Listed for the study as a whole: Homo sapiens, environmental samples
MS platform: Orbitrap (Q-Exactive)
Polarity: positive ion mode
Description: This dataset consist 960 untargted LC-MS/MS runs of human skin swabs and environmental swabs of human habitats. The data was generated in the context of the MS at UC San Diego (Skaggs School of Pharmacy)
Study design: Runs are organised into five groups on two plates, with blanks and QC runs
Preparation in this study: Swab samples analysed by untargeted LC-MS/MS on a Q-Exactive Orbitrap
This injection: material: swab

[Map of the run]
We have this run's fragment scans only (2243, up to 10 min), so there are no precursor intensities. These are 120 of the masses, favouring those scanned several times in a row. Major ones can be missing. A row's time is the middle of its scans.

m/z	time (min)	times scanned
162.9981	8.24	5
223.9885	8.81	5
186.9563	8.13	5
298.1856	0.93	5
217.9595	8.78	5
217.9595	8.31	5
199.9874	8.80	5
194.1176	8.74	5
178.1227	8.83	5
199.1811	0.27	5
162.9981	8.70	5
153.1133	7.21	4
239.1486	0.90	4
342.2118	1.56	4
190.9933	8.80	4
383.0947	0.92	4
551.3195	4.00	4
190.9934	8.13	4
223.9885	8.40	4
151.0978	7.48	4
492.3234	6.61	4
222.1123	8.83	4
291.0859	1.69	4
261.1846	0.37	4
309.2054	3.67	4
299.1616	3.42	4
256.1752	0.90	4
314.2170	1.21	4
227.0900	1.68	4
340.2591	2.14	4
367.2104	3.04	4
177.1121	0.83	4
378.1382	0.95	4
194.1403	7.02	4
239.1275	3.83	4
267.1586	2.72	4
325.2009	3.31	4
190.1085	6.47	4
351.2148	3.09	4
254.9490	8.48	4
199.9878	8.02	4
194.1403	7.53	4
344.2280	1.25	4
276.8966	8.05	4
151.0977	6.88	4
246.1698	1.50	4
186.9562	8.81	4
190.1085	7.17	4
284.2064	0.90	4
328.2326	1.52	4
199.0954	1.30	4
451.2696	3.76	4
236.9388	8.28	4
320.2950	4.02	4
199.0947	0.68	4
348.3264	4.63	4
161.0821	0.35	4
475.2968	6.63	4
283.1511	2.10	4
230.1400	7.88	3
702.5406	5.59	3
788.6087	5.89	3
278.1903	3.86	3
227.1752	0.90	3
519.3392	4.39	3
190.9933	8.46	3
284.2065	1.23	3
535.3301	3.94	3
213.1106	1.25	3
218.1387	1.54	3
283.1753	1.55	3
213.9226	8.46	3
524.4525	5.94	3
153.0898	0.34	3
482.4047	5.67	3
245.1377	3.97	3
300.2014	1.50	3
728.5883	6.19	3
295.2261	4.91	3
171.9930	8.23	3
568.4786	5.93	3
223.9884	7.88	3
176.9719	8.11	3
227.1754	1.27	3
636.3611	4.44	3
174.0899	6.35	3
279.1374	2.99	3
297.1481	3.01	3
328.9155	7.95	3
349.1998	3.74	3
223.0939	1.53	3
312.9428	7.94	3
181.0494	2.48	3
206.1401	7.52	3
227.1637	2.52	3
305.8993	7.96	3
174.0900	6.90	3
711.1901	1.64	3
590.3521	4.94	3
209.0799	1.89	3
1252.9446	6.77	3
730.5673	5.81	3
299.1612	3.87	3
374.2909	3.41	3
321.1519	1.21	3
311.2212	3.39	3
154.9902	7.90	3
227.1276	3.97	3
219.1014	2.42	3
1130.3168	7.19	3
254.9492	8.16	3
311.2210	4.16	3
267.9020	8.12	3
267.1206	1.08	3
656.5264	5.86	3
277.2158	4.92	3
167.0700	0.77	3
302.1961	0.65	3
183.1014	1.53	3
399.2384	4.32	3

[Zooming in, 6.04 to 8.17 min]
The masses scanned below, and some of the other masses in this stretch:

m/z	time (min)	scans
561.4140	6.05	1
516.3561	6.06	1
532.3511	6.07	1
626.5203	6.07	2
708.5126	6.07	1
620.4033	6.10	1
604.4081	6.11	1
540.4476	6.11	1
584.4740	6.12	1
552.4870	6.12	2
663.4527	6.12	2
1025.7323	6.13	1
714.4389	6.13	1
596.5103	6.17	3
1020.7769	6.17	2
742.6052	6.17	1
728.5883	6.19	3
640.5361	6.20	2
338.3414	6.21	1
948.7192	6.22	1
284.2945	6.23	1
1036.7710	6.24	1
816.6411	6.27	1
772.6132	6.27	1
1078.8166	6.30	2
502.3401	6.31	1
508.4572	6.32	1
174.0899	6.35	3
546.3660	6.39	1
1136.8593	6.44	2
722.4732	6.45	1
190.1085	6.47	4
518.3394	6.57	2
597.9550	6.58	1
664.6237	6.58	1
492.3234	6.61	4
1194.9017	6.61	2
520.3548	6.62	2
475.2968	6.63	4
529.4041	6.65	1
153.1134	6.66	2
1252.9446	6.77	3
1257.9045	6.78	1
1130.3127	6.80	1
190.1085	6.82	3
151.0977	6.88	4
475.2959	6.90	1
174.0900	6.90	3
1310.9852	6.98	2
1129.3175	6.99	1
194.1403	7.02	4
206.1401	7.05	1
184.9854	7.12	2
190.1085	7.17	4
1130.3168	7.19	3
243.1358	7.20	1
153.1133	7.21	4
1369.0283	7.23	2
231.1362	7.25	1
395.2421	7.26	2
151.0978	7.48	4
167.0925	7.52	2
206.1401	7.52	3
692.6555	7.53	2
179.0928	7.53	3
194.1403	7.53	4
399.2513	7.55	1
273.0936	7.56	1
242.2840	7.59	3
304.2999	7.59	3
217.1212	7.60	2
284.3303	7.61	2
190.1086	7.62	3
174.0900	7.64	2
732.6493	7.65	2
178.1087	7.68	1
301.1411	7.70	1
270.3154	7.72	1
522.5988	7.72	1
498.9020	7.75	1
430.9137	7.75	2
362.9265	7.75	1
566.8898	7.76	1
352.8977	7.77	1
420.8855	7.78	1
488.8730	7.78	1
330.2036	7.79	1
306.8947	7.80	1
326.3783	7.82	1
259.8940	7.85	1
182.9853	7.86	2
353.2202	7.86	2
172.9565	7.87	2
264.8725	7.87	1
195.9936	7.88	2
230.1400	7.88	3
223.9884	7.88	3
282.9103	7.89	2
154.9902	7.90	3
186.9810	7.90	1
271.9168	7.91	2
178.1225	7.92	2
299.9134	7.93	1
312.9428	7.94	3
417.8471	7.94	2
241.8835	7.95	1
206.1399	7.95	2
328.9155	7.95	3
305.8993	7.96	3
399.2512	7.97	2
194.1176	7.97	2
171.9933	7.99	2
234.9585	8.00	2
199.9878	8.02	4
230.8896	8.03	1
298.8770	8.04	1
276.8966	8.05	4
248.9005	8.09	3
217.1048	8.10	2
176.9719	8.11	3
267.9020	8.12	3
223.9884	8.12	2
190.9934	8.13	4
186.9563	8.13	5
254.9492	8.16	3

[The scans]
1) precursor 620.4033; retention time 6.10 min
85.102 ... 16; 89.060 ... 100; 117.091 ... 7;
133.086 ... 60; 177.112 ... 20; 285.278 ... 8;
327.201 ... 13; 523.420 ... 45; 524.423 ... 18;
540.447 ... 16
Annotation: Likely CCCCCCCCCCCCCCOCCOCCOCCOCCOCCOCCOCCOS(=O)(=O)O or a close isomer (C28H58O11S, [M+NH4]+). Confidence 0.71. Likely class: Organic sulfuric acids and derivatives.
Annotated peaks: 85.102 C6H13+ | 89.060 C4H9O2+ | 117.091 C6H13O2+ | 177.112 C8H17O4+ | 285.278 C18H37O2+ | 327.201 C14H31O8+ | 523.420 C28H59O8+ loss of H3NO3S

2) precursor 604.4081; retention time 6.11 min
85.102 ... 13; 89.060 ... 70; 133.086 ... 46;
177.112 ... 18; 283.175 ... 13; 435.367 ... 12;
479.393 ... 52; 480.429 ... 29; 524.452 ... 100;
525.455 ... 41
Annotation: Best ion formula, uncertain: C28H62NO10S+. This spectrum alone may not be enough to confirm it. Confidence 0.66.
Ranked candidates for C28H58O10S [M+NH4]+: 42% CCCCCCCCCCCCCCCCOCCOCCOCCOCCOCCOCCOS(=O)(=O)O | 58% other
Annotated peaks: 85.102 C6H13+ | 89.060 C4H9O2+ | 177.112 C8H17O4+ | 283.175 C12H27O7+ | 435.367 C24H51O6+ | 479.393 C26H55O7+

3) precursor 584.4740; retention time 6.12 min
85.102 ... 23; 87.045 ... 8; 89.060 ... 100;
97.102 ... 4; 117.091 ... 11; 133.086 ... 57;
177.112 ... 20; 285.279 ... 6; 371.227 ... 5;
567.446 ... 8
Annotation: Tentatively CCCCCCCCCCCCCCOCCOCCOCCOCCOCCOCCOCCOCCO or a related isomer (C30H62O9, [M+NH4]+). Confidence 0.64. Likely class: Organooxygen compounds.
Annotated peaks: 85.102 C6H13+ | 87.045 C4H7O2+ | 89.060 C4H9O2+ | 97.102 C7H13+ | 117.091 C6H13O2+ | 177.112 C8H17O4+ | 285.279 C18H37O2+ | 371.227 C16H35O9+ | 567.446 C30H63O9+ loss of NH3

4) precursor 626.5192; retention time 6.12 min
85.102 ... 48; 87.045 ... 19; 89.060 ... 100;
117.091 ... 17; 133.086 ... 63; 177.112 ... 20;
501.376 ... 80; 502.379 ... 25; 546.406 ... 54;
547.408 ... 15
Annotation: Ion C33H72NO9+, likely [M+NH4]+ of C33H68O9; structure open. Confidence 0.92. Likely class: Organooxygen compounds. This scan alone may not settle the call.
Annotated peaks: 85.102 C6H13+ | 87.045 C4H7O2+ | 117.091 C6H13O2+

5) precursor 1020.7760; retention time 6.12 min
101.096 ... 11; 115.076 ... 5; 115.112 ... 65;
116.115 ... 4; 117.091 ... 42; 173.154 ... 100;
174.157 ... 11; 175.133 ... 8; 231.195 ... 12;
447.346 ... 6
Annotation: Best ion formula, uncertain: C52H110NO17+. Confidence 0.64.
Ranked candidates for C52H106O17 [M+NH4]+: 48% CCCCOCC(C)OCC(C)OCC(C)OCC(C)OCC(C)OCC(C)OCC(C)OCC(C)OCC(C)OCC(C)OCC(C)OCC(C)OCC(C)OCC(C)OCC(C)OCC(C)O | 52% other
Annotated peaks: 101.096 C6H13O+ | 115.076 C6H11O2+ | 115.112 C7H15O+ | 117.091 C6H13O2+ | 173.154 C10H21O2+ | 175.133 C9H19O3+ | 231.195 C13H27O3+ | 447.346 C28H47O4+

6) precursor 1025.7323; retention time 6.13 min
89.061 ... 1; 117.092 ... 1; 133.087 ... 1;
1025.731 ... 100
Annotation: Best ion formula, uncertain: C52H106NaO17+. This ion alone may not settle the call.

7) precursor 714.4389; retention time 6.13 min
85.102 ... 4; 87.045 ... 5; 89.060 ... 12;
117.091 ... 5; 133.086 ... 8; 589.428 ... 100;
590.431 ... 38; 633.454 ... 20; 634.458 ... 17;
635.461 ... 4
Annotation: By mass alone: 117.091 C6H13O2+, 89.060 C4H9O2+, 87.045 C4H7O2+. Formula: undetermined. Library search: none.

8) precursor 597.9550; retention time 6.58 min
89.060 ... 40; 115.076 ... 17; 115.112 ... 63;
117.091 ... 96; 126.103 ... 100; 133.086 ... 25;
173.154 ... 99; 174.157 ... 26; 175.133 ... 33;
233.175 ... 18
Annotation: By mass alone: 126.103 C6H12N3+, 117.091 C6H13O2+, 115.112 C7H15O+, 115.076 C6H11O2+, 89.060 C4H9O2+. Often a marker: 89.060 (polyethylene glycol unit); isomers are possible. Formula: undetermined. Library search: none.

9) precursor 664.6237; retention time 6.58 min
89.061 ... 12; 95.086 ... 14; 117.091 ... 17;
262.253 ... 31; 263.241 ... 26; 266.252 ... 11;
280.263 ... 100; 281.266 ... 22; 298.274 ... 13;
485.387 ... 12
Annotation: By mass alone: 117.091 C6H13O2+, 95.086 C7H11+. Tentative formulas, best first: C42H82NO4+ 0.42. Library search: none.

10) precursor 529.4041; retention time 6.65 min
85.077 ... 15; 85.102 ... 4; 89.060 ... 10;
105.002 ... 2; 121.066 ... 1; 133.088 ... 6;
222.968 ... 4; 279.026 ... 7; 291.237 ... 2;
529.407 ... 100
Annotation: By mass alone: 89.060 C4H9O2+, 85.077 C4H9N2+. Often a marker: 89.060 (polyethylene glycol unit); isomers are possible. Formula: undetermined. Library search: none.

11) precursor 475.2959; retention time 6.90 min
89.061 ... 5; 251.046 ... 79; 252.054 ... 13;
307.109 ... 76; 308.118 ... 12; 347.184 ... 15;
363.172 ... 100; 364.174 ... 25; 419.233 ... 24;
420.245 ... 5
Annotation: Ion C28H44O4P+, likely [M+H]+ of C28H43O4P; structure open. Confidence 0.90. Likely class: Organic phosphoric acids and derivatives.
Annotated peaks: 251.046 C12H12O4P+ | 252.054 C12H13O4P+• | 307.109 C16H20O4P+ | 308.118 C16H21O4P+• | 363.172 C20H28O4P+ | 419.233 C24H36O4P+ loss of C4H8

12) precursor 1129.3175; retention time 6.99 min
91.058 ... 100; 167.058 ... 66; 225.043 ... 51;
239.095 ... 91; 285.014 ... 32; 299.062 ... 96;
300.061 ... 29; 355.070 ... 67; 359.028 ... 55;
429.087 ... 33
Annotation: Reads as siloxane background ion. Confidence 0.95.

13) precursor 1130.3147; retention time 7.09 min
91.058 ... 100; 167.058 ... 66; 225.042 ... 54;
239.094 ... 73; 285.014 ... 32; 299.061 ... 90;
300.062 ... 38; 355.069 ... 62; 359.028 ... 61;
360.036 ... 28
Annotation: Reads as siloxane background ion. Confidence 0.95.

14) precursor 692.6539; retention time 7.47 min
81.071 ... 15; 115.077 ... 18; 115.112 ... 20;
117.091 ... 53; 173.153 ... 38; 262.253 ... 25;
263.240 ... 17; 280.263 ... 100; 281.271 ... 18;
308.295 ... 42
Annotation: Best ion formula, uncertain: C44H86NO4+. Confidence 0.78.
Annotated peaks: 115.112 C7H15O+ | 117.091 C6H13O2+ | 173.153 C10H21O2+ | 262.253 C18H32N+ | 280.263 C18H34NO+ | 308.295 C20H38NO+

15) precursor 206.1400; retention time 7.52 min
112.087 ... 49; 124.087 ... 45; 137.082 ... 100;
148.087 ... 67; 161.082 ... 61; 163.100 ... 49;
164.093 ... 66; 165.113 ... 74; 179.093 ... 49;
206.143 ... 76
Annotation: Mass differences fit C3H6 to 164.093, C2H7N to 161.082. Tentative formulas, best first: C10H16N5+ 0.86. Under C10H16N5+: fragments: 165.113 C8H13N4+, 164.093 C7H10N5+, 161.082 C8H9N4+, 148.087 C8H10N3+, 137.082 C6H9N4+, 124.087 C6H10N3+, 112.087 C5H10N3+. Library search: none.

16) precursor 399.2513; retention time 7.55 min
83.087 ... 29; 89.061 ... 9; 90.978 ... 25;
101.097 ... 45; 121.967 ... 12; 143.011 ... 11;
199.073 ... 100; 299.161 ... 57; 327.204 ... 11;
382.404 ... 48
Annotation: Likely Tri(butoxyethyl)phosphate, CCCCOCCOP(=O)(OCCOCCCC)OCCOCCCC (C18H39O7P, [M+H]+). Confidence 0.88. Likely class: Organic phosphoric acids and derivatives. This scan alone may not settle the call.
Ranked candidates for C18H39O7P [M+H]+: 88% Tri(butoxyethyl)phosphate, CCCCOCCOP(=O)(OCCOCCCC)OCCOCCCC | 12% other
Annotated peaks: 89.061 C4H9O2+ | 101.097 C6H13O+ (piece *CCOCCCC) | 143.011 C2H8O5P+ | 199.073 C6H16O5P+ | 299.161 C12H28O6P+ (piece *OP(=O)(OCCOCCCC)OCCOCCCC)

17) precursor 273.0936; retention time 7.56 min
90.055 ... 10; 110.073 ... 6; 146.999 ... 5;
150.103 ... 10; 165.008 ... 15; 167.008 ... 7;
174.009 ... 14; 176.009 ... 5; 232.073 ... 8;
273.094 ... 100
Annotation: Formula: undetermined. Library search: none.

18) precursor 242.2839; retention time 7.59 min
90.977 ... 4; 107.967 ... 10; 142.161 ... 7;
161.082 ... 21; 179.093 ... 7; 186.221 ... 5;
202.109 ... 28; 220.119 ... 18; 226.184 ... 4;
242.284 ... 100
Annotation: Best ion formula, uncertain: C16H36N+.

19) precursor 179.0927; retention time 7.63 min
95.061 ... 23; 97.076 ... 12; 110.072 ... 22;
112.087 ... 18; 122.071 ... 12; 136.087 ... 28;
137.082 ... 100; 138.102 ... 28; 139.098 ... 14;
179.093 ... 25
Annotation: Ion C8H11N4O+, likely [M+H]+ of C8H10N4O; structure open. Confidence 0.83.
Annotated peaks: 95.061 C5H7N2+ loss of C3H4N2O | 97.076 C5H9N2+ loss of C3H2N2O | 110.072 C5H8N3+ loss of C3H3NO | 112.087 C5H10N3+ loss of C3HNO | 122.071 C6H8N3+ loss of C2H3NO | 136.087 C7H10N3+ loss of HNCO | 137.082 C6H9N4+ loss of C2H2O | 179.093 precursor

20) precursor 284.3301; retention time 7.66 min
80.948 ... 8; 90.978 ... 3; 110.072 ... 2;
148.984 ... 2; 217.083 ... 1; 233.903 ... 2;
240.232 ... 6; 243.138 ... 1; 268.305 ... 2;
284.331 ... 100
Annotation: Composition C19H42N+; not identified further. This scan alone may not settle the call.

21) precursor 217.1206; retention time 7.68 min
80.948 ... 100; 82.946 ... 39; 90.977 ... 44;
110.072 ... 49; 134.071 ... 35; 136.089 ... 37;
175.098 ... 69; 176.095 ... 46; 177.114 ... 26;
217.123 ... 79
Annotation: By mass alone: 134.071 C7H8N3+. Formula: undetermined. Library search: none.

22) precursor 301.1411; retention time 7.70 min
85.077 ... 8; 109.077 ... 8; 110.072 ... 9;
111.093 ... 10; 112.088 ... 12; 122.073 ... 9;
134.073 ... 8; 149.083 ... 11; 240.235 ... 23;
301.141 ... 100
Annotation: Composition C16H22NaO4+; not identified further. This ion alone may not settle the call.

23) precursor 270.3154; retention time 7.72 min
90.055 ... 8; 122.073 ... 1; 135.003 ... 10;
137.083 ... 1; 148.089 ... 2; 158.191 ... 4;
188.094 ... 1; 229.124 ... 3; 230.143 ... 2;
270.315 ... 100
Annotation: Best ion formula, uncertain: C18H40N+. This scan alone may not settle the call.

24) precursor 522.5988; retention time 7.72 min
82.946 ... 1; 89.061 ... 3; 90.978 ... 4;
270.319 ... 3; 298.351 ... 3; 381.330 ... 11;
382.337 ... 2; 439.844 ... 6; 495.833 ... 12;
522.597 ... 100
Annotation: Reads as inorganic or metal-containing ion. Confidence 0.80.

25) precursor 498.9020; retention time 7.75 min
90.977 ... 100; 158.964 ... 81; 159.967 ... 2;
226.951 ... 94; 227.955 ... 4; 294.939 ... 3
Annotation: Reads as salt cluster ion. Confidence 0.96.

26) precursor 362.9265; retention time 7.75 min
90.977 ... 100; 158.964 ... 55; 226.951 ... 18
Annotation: Reads as salt cluster ion. Confidence 0.94.

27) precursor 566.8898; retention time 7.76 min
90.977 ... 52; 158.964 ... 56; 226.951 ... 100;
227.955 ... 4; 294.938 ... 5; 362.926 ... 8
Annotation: Reads as salt cluster ion. Confidence 0.80.

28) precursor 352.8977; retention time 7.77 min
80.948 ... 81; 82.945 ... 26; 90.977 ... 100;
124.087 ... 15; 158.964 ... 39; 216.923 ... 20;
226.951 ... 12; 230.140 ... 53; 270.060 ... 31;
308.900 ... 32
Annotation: Likely salt cluster ion: C4H4O8ClNa6+. This scan alone may not settle the call. Confidence 0.89.

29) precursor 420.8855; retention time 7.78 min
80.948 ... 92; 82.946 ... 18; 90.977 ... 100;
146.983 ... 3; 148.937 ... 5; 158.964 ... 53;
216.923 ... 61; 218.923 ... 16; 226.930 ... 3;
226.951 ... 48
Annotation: Reads as inorganic or metal-containing ion. Confidence 0.80.

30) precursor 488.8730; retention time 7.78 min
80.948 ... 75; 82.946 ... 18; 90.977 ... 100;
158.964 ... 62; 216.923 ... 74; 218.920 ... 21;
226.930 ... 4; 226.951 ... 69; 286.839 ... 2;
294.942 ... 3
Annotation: Reads as inorganic or metal-containing ion. Confidence 0.80.

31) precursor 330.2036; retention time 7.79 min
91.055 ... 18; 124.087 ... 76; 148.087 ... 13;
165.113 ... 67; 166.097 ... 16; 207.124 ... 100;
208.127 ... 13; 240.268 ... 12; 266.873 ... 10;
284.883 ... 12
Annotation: By mass alone: 166.097 C8H12N3O+, 124.087 C6H10N3+, 91.055 C7H7+. Often a marker: 91.055 (benzyl or tropylium); isomers are possible. Tentative formulas, best first: C16H24N7O+ 0.12. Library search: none.

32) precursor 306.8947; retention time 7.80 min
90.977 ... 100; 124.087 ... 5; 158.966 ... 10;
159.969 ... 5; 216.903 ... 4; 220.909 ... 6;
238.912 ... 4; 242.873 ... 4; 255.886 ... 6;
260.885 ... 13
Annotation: Reads as inorganic or metal-containing ion. Confidence 0.80.

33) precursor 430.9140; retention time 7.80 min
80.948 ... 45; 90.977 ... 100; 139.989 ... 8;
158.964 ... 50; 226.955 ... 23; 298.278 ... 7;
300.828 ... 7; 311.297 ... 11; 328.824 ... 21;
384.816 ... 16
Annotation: Reads as salt cluster ion. Confidence 0.80.

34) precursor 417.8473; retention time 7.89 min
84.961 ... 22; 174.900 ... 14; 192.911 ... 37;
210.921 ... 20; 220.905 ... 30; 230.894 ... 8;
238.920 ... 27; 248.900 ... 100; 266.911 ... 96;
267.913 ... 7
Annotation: Reads as inorganic or metal-containing ion. Confidence 0.80.

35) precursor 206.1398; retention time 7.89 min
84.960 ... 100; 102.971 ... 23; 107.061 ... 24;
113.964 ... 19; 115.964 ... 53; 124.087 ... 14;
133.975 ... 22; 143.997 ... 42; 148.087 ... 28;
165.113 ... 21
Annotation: Composition C10H16N5+; not identified further. This scan alone may not settle the call. Some main peaks are unassigned, so the spectrum may be mixed.

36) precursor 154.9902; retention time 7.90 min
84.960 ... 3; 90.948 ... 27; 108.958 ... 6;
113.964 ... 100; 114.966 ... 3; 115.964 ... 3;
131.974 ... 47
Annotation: Reads as inorganic or metal-containing ion. Confidence 0.80.

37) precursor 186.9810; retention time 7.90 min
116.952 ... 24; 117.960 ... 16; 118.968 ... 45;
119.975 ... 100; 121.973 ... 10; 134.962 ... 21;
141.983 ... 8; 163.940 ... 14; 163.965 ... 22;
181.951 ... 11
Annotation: Reads as inorganic or metal-containing ion. Confidence 0.80.

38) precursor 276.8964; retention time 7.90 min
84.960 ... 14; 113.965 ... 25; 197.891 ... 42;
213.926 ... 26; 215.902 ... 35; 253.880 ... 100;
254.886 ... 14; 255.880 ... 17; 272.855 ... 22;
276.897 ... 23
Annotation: Reads as inorganic or metal-containing ion. Confidence 0.80.

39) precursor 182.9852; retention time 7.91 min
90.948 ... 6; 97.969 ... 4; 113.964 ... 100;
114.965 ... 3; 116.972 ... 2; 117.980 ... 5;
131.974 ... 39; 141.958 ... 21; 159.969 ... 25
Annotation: Reads as inorganic or metal-containing ion. Confidence 0.80.

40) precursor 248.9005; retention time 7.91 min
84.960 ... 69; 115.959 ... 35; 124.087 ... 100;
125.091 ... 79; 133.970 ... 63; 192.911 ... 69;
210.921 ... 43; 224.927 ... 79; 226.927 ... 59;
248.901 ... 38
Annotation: Reads as inorganic or metal-containing ion. Confidence 0.80.

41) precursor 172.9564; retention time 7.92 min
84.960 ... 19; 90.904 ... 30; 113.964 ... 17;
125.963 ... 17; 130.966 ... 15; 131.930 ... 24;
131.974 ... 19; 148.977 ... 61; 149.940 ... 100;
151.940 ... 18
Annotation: Reads as inorganic or metal-containing ion. Confidence 0.80.

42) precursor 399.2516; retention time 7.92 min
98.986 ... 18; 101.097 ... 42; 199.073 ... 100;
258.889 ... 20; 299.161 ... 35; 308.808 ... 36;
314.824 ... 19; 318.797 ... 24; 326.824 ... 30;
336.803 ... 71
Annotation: Best ion formula, uncertain: C18H40O7P+. This scan alone may not settle the call. Some main peaks are unassigned, so the spectrum may be mixed.

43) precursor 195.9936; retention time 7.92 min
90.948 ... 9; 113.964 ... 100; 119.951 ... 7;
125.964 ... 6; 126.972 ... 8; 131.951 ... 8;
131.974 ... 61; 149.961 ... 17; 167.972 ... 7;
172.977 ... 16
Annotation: Reads as inorganic or metal-containing ion. Confidence 0.80.

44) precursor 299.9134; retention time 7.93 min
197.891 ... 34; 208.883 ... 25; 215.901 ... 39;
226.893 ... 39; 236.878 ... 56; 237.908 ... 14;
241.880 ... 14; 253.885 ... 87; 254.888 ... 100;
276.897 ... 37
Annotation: Reads as inorganic or metal-containing ion. Confidence 0.80.

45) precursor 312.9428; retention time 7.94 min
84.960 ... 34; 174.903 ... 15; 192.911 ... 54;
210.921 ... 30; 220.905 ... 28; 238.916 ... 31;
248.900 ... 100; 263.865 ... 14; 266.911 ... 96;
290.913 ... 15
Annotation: Reads as inorganic or metal-containing ion. Confidence 0.80.

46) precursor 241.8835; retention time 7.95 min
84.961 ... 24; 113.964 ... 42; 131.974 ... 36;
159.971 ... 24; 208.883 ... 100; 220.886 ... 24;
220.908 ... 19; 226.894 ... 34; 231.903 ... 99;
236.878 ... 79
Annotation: Reads as inorganic or metal-containing ion. Confidence 0.80.

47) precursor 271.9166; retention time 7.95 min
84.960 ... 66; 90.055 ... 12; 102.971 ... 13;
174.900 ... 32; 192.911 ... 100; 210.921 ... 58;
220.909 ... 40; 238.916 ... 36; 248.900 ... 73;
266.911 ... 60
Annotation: Reads as inorganic or metal-containing ion. Confidence 0.80.

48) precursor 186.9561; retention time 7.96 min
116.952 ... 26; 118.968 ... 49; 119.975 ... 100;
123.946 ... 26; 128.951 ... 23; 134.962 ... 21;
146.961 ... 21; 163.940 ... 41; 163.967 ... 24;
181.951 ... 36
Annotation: Reads as inorganic or metal-containing ion. Confidence 0.80.

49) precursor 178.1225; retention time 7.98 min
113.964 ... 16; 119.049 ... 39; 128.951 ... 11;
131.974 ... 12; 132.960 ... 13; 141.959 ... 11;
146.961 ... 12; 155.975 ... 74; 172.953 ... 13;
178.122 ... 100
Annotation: Best ion formula, uncertain: C11H16NO+. Some main peaks are unassigned, so the spectrum may be mixed.

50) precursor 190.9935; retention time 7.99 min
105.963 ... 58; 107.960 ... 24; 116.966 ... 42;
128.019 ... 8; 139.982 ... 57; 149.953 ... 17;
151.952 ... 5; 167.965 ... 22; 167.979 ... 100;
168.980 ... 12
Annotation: Reads as inorganic or metal-containing ion. Confidence 0.80.

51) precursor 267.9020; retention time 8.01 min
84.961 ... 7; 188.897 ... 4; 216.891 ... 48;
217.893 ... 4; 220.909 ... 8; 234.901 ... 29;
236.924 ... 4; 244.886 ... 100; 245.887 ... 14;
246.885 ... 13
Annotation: Reads as inorganic or metal-containing ion. Confidence 0.80.

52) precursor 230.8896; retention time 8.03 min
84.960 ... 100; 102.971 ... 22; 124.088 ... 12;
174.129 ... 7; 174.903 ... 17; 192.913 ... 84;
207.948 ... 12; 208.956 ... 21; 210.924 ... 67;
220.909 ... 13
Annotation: Reads as inorganic or metal-containing ion. Confidence 0.80.

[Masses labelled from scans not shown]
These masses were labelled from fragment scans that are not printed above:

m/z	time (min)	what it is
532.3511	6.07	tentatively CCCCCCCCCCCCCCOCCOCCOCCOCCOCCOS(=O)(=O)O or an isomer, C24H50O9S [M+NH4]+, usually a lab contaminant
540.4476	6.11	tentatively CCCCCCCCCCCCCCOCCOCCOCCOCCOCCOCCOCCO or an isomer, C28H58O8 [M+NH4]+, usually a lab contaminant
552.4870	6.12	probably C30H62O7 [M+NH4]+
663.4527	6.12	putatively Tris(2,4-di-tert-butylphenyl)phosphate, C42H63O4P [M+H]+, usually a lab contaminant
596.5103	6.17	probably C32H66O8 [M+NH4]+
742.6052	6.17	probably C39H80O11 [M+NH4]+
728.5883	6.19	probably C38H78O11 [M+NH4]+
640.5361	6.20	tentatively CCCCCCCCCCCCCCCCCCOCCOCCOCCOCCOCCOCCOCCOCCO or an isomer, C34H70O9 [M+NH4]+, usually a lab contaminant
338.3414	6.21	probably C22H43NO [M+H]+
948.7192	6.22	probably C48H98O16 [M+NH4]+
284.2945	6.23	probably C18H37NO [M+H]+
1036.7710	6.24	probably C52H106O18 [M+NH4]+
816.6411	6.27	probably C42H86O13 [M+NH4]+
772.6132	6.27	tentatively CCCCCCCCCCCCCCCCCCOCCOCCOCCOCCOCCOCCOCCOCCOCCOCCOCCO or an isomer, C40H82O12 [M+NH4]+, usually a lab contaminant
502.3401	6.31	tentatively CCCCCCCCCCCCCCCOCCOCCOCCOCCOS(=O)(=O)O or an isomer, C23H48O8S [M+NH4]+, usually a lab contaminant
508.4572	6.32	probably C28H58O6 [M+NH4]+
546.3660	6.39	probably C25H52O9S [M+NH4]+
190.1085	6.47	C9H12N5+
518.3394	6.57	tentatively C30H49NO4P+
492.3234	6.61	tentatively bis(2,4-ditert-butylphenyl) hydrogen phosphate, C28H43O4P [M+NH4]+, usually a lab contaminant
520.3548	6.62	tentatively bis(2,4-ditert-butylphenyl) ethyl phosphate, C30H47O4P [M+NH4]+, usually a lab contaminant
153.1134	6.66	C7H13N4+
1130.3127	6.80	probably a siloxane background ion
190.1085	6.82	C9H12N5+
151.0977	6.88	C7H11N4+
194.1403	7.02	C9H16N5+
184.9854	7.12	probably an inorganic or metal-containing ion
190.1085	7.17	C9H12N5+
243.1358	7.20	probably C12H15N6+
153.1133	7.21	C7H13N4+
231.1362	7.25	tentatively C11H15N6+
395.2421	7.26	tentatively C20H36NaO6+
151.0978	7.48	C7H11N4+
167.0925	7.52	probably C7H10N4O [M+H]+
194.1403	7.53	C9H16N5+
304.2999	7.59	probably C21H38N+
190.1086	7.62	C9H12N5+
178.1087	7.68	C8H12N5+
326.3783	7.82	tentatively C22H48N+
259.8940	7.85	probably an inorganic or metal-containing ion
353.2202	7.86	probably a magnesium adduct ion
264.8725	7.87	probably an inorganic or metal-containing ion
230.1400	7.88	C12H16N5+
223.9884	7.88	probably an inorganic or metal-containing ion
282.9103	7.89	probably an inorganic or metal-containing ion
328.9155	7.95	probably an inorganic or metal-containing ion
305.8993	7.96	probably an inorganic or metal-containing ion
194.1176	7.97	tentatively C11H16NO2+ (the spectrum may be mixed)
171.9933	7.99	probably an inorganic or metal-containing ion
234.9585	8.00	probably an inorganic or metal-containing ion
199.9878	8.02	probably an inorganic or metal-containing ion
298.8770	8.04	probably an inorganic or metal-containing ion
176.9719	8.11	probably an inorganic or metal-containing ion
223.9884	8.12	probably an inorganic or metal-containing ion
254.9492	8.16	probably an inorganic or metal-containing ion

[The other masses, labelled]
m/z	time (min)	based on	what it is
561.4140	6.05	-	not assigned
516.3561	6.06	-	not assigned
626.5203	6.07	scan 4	probably C33H68O9 [M+NH4]+, in a PEG-type series, so probably a contaminant
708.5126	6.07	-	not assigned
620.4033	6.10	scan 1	likely CCCCCCCCCCCCCCOCCOCCOCCOCCOCCOCCOCCOS(=O)(=O)O or an isomer, C28H58O11S [M+NH4]+, usually a lab contaminant
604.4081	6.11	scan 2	tentatively C28H62NO10S+
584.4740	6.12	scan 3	tentatively CCCCCCCCCCCCCCOCCOCCOCCOCCOCCOCCOCCOCCO or an isomer, C30H62O9 [M+NH4]+, usually a lab contaminant
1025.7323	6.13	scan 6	tentatively C52H106NaO17+
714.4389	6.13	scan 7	not assigned
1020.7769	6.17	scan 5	tentatively C52H110NO17+
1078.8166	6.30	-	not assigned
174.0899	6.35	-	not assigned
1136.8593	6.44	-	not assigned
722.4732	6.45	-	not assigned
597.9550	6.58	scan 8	not assigned
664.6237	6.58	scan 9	not assigned
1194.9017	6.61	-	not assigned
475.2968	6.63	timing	probably [M+H]+ of the molecule that gives 492.3234 (C28H43O4P), usually a lab contaminant
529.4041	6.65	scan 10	not assigned
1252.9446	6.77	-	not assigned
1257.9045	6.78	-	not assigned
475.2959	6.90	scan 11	probably C28H43O4P [M+H]+
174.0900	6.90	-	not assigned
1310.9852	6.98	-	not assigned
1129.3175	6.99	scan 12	probably a siloxane background ion
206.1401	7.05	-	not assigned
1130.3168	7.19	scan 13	probably a siloxane background ion
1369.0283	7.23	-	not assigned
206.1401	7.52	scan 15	not assigned
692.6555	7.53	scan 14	tentatively C44H86NO4+
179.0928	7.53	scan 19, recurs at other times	probably C8H10N4O [M+H]+ (perhaps background, or a peak's tail)
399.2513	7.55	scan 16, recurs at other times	likely Tri(butoxyethyl)phosphate, C18H39O7P [M+H]+, usually a lab contaminant (perhaps background, or a peak's tail)
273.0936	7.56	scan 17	not assigned
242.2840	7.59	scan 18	tentatively C16H36N+
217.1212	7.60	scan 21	not assigned
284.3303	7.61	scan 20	probably C19H42N+
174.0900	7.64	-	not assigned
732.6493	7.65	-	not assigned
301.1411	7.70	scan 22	probably C16H22NaO4+
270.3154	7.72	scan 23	tentatively C18H40N+
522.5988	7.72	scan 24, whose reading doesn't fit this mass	not assigned
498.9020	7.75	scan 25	probably a salt cluster ion
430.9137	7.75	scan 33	probably a salt cluster ion
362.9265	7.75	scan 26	probably a salt cluster ion
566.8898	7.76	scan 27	probably a salt cluster ion
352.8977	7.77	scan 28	probably a salt cluster ion
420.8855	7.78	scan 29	probably an inorganic or metal-containing ion
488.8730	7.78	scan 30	probably an inorganic or metal-containing ion
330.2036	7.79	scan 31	not assigned
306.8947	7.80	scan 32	probably an inorganic or metal-containing ion
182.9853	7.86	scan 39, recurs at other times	probably an inorganic or metal-containing ion (perhaps background, or a peak's tail)
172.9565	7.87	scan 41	probably an inorganic or metal-containing ion
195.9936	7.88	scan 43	probably an inorganic or metal-containing ion
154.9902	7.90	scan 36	probably an inorganic or metal-containing ion
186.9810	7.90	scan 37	probably an inorganic or metal-containing ion
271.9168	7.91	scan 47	probably an inorganic or metal-containing ion
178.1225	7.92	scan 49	tentatively C11H16NO+ (the spectrum may be mixed)
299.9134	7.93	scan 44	probably an inorganic or metal-containing ion
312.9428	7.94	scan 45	probably an inorganic or metal-containing ion
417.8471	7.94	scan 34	probably an inorganic or metal-containing ion
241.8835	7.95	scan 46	probably an inorganic or metal-containing ion
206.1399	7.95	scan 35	probably C10H16N5+ (the spectrum may be mixed)
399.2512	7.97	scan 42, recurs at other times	tentatively C18H40O7P+ (the spectrum may be mixed) (perhaps background, or a peak's tail)
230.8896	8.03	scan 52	probably an inorganic or metal-containing ion
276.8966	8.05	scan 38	probably an inorganic or metal-containing ion
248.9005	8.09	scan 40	probably an inorganic or metal-containing ion
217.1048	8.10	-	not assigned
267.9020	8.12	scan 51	probably an inorganic or metal-containing ion
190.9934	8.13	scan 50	probably an inorganic or metal-containing ion
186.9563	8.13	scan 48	probably an inorganic or metal-containing ion

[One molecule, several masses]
- At 6.61 min, 2 masses probably come from one molecule, tentatively bis(2,4-ditert-butylphenyl) hydrogen phosphate (C28H43O4P), usually a lab contaminant: 492.3234 [M+NH4]+ and 475.2968 [M+H]+.